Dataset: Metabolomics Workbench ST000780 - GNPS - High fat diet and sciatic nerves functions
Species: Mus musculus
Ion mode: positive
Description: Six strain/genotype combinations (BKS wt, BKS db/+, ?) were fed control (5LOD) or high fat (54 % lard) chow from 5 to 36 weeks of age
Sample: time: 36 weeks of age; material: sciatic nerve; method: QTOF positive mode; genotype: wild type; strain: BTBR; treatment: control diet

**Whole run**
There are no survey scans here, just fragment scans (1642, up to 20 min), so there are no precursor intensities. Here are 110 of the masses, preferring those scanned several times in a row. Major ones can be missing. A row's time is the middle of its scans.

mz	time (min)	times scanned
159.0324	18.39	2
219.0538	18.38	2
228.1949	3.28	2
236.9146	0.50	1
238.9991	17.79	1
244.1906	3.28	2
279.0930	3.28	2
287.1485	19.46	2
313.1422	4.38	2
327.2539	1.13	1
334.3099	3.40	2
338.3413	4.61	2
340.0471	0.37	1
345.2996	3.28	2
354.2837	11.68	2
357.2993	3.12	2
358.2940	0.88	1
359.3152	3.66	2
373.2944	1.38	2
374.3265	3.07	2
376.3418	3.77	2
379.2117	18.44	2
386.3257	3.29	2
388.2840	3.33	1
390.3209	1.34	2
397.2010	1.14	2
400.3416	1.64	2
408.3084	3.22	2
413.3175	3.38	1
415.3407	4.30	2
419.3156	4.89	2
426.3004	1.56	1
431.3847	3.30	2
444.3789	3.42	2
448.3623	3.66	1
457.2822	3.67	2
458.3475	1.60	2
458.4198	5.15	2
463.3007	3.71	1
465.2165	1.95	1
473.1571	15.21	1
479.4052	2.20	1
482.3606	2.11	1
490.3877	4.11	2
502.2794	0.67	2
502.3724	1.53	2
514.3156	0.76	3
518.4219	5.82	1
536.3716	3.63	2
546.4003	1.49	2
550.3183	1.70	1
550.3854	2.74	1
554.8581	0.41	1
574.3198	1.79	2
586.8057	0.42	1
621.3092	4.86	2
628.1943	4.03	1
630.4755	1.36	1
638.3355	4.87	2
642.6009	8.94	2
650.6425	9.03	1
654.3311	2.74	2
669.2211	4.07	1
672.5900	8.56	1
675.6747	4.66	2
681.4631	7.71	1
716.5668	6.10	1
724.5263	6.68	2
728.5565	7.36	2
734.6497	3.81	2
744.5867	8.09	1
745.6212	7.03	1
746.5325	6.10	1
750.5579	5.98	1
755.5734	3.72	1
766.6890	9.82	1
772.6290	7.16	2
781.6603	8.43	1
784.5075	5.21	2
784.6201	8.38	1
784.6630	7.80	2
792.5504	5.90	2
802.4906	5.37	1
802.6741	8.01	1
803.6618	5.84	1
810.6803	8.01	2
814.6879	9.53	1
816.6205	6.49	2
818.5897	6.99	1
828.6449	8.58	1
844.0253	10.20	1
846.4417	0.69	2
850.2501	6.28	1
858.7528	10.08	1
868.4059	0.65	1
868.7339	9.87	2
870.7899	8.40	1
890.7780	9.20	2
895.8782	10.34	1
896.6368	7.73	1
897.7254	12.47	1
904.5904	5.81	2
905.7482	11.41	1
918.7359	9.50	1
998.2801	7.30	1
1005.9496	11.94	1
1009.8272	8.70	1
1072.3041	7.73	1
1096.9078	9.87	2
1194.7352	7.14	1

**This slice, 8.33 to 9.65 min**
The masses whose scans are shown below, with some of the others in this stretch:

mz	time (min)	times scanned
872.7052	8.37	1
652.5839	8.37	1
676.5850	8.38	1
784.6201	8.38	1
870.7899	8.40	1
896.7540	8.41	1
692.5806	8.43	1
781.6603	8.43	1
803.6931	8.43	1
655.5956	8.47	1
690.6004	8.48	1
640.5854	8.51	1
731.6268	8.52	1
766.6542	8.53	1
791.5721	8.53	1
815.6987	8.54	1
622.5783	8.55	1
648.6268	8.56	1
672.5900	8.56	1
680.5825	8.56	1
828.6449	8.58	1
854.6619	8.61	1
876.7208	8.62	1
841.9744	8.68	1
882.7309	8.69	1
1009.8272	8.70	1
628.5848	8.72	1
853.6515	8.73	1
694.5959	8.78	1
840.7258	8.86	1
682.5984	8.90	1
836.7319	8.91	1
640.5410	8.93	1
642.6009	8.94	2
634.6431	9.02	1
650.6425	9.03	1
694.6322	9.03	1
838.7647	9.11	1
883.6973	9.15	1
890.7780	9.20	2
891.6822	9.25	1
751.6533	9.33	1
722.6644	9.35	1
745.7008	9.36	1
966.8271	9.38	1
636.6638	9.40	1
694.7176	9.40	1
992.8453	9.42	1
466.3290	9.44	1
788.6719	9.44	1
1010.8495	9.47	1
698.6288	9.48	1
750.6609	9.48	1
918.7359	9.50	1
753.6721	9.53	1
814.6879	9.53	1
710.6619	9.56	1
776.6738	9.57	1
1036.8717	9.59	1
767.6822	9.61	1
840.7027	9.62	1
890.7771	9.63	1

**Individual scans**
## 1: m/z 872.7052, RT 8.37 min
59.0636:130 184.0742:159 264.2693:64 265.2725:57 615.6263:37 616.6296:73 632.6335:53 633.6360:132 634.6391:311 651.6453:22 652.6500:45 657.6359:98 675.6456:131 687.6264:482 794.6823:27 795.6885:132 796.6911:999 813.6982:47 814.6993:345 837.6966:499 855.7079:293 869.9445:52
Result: Tentatively the lipid PC 42:1 (C50H98NO8P, [M+H]+).
Peak assignments: 184.0742 C5H15NO4P+ | 264.2693 C18H34N+ | 632.6335 C42H82NO2+ | 687.6264 C45H83O4+ | 795.6885 C45H96O8P+ | 796.6911 C48H95NO5P+ | 837.6966 C50H96NO6P+•

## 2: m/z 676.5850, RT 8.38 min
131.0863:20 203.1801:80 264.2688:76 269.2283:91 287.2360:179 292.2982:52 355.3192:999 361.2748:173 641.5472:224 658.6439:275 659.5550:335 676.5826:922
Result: Level 4: C42H78NO5+.
Peak assignments: 203.1801 C15H23+ | 264.2688 C18H34N+ | 269.2283 C20H29+ | 287.2360 C20H31O+ | 355.3192 C22H43O3+ | 361.2748 C23H37O3+ | 676.5826 C42H78NO5+ (precursor)

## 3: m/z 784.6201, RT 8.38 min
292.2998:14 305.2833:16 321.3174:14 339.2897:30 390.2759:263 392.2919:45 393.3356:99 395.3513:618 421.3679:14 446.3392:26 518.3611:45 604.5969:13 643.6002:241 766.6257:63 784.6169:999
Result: Tentative: PE O-40:3 (C45H86NO7P, [M+H]+). Sum composition; the individual chains are not resolved. (ether phosphatidylethanolamine).
Peak assignments: 292.2998 C20H38N+ | 305.2833 C21H37O+ | 321.3174 C22H41O+ | 339.2897 C21H39O3+ | 390.2759 C20H41NO4P+ | 393.3356 C25H45O3+ | 395.3513 C25H47O3+ | 421.3679 C27H49O3+ | 446.3392 C24H49NO4P+ | 518.3611 C27H53NO6P+ | 784.6169 C45H87NO7P+ (precursor)

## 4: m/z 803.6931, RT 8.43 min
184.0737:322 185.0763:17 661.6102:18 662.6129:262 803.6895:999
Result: Fragments are those of a sphingomyelin. Mass fits SM 41:0;O2, C46H95N2O6P, as [M+H]+. Only the total of carbons and double bonds is known.
Peak assignments: 184.0737 C5H15NO4P+

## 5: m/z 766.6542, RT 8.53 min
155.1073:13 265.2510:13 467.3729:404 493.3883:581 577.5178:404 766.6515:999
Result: [M+NH4]+ of C46H84O7. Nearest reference: TG 43:2;O; the fit is partial. Sum composition; the individual chains are not resolved. Belongs to triacylglycerol.
Peak assignments: 155.1073 C9H15O2+ | 467.3729 C28H51O5+ | 493.3883 C30H53O5+ | 577.5178 C37H69O4+ | 766.6515 C46H88NO7+ (precursor)

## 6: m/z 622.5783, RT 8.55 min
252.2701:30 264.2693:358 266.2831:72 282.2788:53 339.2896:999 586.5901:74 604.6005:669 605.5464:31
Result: Ion formula C39H76NO4+; adduct and structure open. Class: Glycerolipids.
Peak assignments: 264.2693 C18H34N+ | 266.2831 C18H36N+ | 282.2788 C18H36NO+ | 339.2896 C21H39O3+

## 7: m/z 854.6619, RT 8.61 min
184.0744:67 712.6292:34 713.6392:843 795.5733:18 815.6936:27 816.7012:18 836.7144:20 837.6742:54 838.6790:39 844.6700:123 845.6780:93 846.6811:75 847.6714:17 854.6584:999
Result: Precursor ion composition C49H93NO8P+; no structure assigned.
Peak assignments: 184.0744 C5H15NO4P+ | 712.6292 C46H82NO4+ | 854.6584 C49H93NO8P+ (precursor)

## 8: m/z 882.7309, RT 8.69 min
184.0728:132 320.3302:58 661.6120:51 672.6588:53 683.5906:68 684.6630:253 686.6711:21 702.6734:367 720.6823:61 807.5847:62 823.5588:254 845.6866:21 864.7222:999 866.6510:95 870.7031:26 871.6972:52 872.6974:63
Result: Neutral losses: H2O to 864.7222, C6H12O6 to 702.6734. No formula scored well. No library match.

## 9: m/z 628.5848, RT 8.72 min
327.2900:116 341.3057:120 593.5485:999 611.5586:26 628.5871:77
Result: Ion C38H78NO5+, likely [M+NH4]+ of C38H74O5; structure open.
Peak assignments: 327.2900 C20H39O3+ | 341.3057 C21H41O3+ | 593.5485 C38H73O4+ | 628.5871 C38H78NO5+ (precursor)

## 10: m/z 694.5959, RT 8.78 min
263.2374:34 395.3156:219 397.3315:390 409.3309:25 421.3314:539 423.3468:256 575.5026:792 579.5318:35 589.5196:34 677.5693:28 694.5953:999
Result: Ion C42H80NO6+, likely [M+NH4]+ of C42H76O6; structure open. Class: Glycerolipids.
Peak assignments: 263.2374 C18H31O+ | 395.3156 C24H43O4+ | 397.3315 C24H45O4+ | 421.3314 C26H45O4+ | 423.3468 C26H47O4+ | 575.5026 C37H67O4+ | 589.5196 C38H69O4+ | 694.5953 C42H80NO6+ (precursor)

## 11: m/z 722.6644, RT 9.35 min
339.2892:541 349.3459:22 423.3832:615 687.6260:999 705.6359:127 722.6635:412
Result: Fragments are those of a diacylglycerol. Mass fits DG 18:1_24:1, C45H84O5, as [M+NH4]+. Chain lengths come from the fragments; sn-positions and double-bond positions are open.
Peak assignments: 339.2892 C21H39O3+ | 423.3832 C27H51O3+ | 687.6260 C45H83O4+ | 722.6635 C45H88NO5+ (precursor)

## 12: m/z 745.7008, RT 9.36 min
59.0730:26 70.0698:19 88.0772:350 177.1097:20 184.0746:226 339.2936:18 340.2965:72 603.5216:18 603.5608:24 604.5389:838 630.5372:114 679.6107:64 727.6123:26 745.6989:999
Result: Fragments with one fitting formula: 88.0772 C4H10NO+. Tentative formulas, best first: C44H93N2O6+, score 0.19. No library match.

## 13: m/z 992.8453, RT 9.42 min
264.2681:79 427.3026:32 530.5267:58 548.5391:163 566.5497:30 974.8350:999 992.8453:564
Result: Ion C60H114NO9+, likely [M+H]+ of C60H113NO9; structure open. Class: Sphingolipids.
Peak assignments: 264.2681 C18H34N+ | 548.5391 C36H70NO2+ | 974.8350 C60H112NO8+ | 992.8453 C60H114NO9+ (precursor)
Chance of each structure for C60H113NO9 [M+H]+: CCCCCCCCC=CCCCCCCCC(=O)OCC1OC(OCC(NC(=O)CCCCCCCCCCCCCCCCC)C(O)C=CCCCCCCCCCCCCC)C(O)C(O)C1O (in silico) 0.09 | CCCCCCC=CCCCCCCCCCC(=O)OC1C(OCC(NC(=O)CCCCCCCCCCCCCCCCC)C(O)C=CCCCCCCCCCCCCC)OC(CO)C(O)C1O (in silico) 0.06 | none of these 0.85

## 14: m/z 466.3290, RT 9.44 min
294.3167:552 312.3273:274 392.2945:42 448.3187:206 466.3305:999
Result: Ion C23H49NO6P+, likely [M+H]+ of C23H48NO6P; structure open. Class: Glycerophospholipids.
Peak assignments: 294.3167 C20H40N+ | 312.3273 C20H42NO+ | 392.2945 C20H43NO4P+ | 448.3187 C23H47NO5P+ | 466.3305 C23H49NO6P+ (precursor)

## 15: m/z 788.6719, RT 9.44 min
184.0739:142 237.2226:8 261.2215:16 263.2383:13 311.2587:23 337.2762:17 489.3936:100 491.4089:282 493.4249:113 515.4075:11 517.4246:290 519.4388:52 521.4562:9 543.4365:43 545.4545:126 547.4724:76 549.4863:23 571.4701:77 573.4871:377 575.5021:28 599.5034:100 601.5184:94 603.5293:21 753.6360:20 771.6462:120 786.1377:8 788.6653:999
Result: Lipid: TG 46:4 (C49H86O6, [M+NH4]+). Only the total of carbons and double bonds is known.
Peak assignments: 261.2215 C18H29O+ | 311.2587 C19H35O3+ | 337.2762 C21H37O3+ | 489.3936 C31H53O4+ | 491.4089 C31H55O4+ | 493.4249 C31H57O4+ | 517.4246 C33H57O4+ | 519.4388 C33H59O4+ | 545.4545 C35H61O4+ | 547.4724 C35H63O4+ | 549.4863 C35H65O4+ | 571.4701 C37H63O4+ | 573.4871 C37H65O4+ | 575.5021 C37H67O4+ | 599.5034 C39H67O4+ | 601.5184 C39H69O4+ | 753.6360 C49H85O5+

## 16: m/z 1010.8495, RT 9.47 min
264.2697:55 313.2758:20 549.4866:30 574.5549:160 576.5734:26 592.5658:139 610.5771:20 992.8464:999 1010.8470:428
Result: Ion C60H116NO10+, likely [M+H]+ of C60H115NO10; structure open. Class: Sphingolipids.
Peak assignments: 264.2697 C18H34N+ | 574.5549 C38H72NO2+ | 592.5658 C38H74NO3+ | 992.8464 C60H114NO9+
Chance of each structure for C60H115NO10 [M+H]+: CCCCCCCCCCCCCC=CC(O)C(COC1OC(CO)C(O)C(O)C1OC(=O)CCCCCCCCCCCCCCC)NC(=O)C(O)CCCCCCCCCCCCCCCCCC 0.27 | CCCCCCCCCCCC=CC(O)C(COC1OC(CO)C(O)C(O)C1OC(=O)CCCCCCCCCCCCCCC)NC(=O)C(O)CCCCCCCCCCCCCCCCCCCC 0.03 | none of these 0.70

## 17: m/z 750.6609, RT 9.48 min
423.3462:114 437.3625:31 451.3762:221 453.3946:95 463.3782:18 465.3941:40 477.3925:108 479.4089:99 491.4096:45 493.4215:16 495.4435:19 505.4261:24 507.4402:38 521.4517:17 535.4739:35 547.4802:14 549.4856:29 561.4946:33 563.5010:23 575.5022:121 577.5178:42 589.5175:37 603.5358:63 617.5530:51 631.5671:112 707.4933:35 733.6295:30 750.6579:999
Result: Lipid: TG 43:2 (C46H84O6, [M+NH4]+). Sum composition; the individual chains are not resolved.
Peak assignments: 423.3462 C26H47O4+ | 437.3625 C27H49O4+ | 453.3946 C28H53O4+ | 463.3782 C29H51O4+ | 465.3941 C29H53O4+ | 477.3925 C30H53O4+ | 479.4089 C30H55O4+ | 491.4096 C31H55O4+ | 495.4435 C31H59O4+ | 505.4261 C32H57O4+ | 507.4402 C32H59O4+ | 535.4739 C34H63O4+ | 549.4856 C35H65O4+ | 563.5010 C36H67O4+ | 575.5022 C37H67O4+ | 577.5178 C37H69O4+ | 589.5175 C38H69O4+ | 603.5358 C39H71O4+ | 617.5530 C40H73O4+ | 631.5671 C41H75O4+ | 750.6579 C46H88NO6+ (precursor)

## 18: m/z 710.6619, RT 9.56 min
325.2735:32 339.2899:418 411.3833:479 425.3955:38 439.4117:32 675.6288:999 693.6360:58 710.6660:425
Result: [M+NH4]+ of DG 18:1_23:0, C44H84O5 (rule-based lipid annotation).
Peak assignments: 339.2899 C21H39O3+ | 411.3833 C26H51O3+ | 675.6288 C44H83O4+ | 710.6660 C44H88NO5+ (precursor)

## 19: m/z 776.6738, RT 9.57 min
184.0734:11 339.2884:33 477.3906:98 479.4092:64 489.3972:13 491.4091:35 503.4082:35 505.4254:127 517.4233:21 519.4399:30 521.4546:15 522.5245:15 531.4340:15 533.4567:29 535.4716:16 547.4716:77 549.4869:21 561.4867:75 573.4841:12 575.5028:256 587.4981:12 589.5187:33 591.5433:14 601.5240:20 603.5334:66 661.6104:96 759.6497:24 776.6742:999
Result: Level 3: TG 45:3 | C48H86O6 | [M+NH4]+. Only the total of carbons and double bonds is known.
Peak assignments: 339.2884 C21H39O3+ | 479.4092 C30H55O4+ | 489.3972 C31H53O4+ | 491.4091 C31H55O4+ | 503.4082 C32H55O4+ | 505.4254 C32H57O4+ | 517.4233 C33H57O4+ | 519.4399 C33H59O4+ | 521.4546 C33H61O4+ | 522.5245 C34H68NO2+ | 533.4567 C34H61O4+ | 535.4716 C34H63O4+ | 547.4716 C35H63O4+ | 549.4869 C35H65O4+ | 561.4867 C36H65O4+ | 575.5028 C37H67O4+ | 589.5187 C38H69O4+ | 601.5240 C39H69O4+ | 603.5334 C39H71O4+ | 661.6104 C43H81O4+ | 759.6497 C48H87O6+ | 776.6742 C48H90NO6+ (precursor)

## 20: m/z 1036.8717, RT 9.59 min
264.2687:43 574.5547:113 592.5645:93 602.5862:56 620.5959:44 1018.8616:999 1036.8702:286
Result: Ion C62H118NO10+, likely [M+H]+ of C62H117NO10; structure open. Class: Sphingolipids.
Peak assignments: 264.2687 C18H34N+ | 574.5547 C38H72NO2+ | 592.5645 C38H74NO3+ | 602.5862 C40H76NO2+ | 620.5959 C40H78NO3+ | 1018.8616 C62H116NO9+ | 1036.8702 C62H118NO10+ (precursor)

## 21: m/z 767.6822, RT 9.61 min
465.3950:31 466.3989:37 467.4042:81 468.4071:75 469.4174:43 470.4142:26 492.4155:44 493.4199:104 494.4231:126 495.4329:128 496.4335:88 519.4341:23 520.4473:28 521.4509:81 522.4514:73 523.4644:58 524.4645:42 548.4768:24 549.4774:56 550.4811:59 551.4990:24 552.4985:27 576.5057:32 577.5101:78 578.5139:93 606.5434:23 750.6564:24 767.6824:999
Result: No formula scored well. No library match. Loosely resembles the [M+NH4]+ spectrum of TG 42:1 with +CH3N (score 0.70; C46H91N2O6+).

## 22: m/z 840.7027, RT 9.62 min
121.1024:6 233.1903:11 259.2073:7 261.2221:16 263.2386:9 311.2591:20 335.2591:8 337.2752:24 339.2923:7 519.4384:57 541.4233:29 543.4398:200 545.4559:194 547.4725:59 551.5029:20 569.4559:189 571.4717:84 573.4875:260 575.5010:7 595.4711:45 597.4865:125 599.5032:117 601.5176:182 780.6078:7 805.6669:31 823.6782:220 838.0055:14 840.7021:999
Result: triacylglycerol; TG 50:6; C53H90O6; [M+NH4]+. Only the total of carbons and double bonds is known.
Peak assignments: 233.1903 C16H25O+ | 261.2221 C18H29O+ | 311.2591 C19H35O3+ | 337.2752 C21H37O3+ | 541.4233 C35H57O4+ | 543.4398 C35H59O4+ | 545.4559 C35H61O4+ | 547.4725 C35H63O4+ | 551.5029 C35H67O4+ | 569.4559 C37H61O4+ | 571.4717 C37H63O4+ | 573.4875 C37H65O4+ | 595.4711 C39H63O4+ | 597.4865 C39H65O4+ | 599.5032 C39H67O4+ | 601.5176 C39H69O4+ | 823.6782 C53H91O6+ | 840.7021 C53H94NO6+ (precursor)

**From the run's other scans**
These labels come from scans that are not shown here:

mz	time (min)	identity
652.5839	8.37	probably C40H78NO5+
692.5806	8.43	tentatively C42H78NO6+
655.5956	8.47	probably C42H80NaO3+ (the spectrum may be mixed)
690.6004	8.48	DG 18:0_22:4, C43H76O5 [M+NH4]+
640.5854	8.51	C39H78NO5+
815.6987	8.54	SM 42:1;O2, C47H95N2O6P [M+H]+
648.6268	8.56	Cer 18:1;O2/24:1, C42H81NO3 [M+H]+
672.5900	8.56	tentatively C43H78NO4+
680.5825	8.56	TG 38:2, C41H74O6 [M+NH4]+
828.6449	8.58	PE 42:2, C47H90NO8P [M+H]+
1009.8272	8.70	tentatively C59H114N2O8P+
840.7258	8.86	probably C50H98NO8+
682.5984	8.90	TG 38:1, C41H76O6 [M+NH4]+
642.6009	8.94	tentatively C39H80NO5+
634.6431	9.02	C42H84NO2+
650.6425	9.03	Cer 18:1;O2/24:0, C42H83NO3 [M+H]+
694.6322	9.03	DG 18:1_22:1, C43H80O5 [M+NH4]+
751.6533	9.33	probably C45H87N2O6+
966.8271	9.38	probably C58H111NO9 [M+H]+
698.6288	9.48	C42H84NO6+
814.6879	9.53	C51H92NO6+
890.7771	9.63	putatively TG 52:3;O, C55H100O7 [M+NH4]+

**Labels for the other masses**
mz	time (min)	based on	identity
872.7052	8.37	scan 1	tentatively PC 42:1, C50H98NO8P [M+H]+
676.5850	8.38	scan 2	C42H78NO5+
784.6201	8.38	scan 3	tentatively PE O-40:3 or an isomer, C45H86NO7P [M+H]+
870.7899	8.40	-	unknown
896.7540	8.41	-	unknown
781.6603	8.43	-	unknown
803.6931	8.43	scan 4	SM 41:0;O2, C46H95N2O6P [M+H]+
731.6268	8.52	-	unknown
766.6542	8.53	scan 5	tentatively TG 43:2;O or an isomer, C46H84O7 [M+NH4]+
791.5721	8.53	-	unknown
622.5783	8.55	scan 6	C39H76NO4+
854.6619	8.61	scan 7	C49H93NO8P+
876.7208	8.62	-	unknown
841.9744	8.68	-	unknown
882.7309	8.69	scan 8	unknown
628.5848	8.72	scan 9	probably C38H74O5 [M+NH4]+
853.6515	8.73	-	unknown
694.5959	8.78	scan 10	probably C42H76O6 [M+NH4]+
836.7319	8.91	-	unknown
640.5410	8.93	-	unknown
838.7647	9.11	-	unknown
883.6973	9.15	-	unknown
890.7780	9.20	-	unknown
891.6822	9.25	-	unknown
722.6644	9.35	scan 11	DG 18:1_24:1, C45H84O5 [M+NH4]+
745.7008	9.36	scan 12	unknown
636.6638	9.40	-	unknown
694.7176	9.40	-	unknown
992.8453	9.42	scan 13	probably C60H113NO9 [M+H]+
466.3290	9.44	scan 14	probably C23H48NO6P [M+H]+
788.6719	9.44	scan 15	TG 46:4, C49H86O6 [M+NH4]+
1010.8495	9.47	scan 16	probably C60H115NO10 [M+H]+
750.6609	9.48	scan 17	TG 43:2, C46H84O6 [M+NH4]+
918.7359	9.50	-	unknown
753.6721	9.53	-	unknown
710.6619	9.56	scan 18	DG 18:1_23:0, C44H84O5 [M+NH4]+
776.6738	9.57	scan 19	TG 45:3, C48H86O6 [M+NH4]+
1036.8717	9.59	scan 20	probably C62H117NO10 [M+H]+
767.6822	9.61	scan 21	unknown
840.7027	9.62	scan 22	TG 50:6, C53H90O6 [M+NH4]+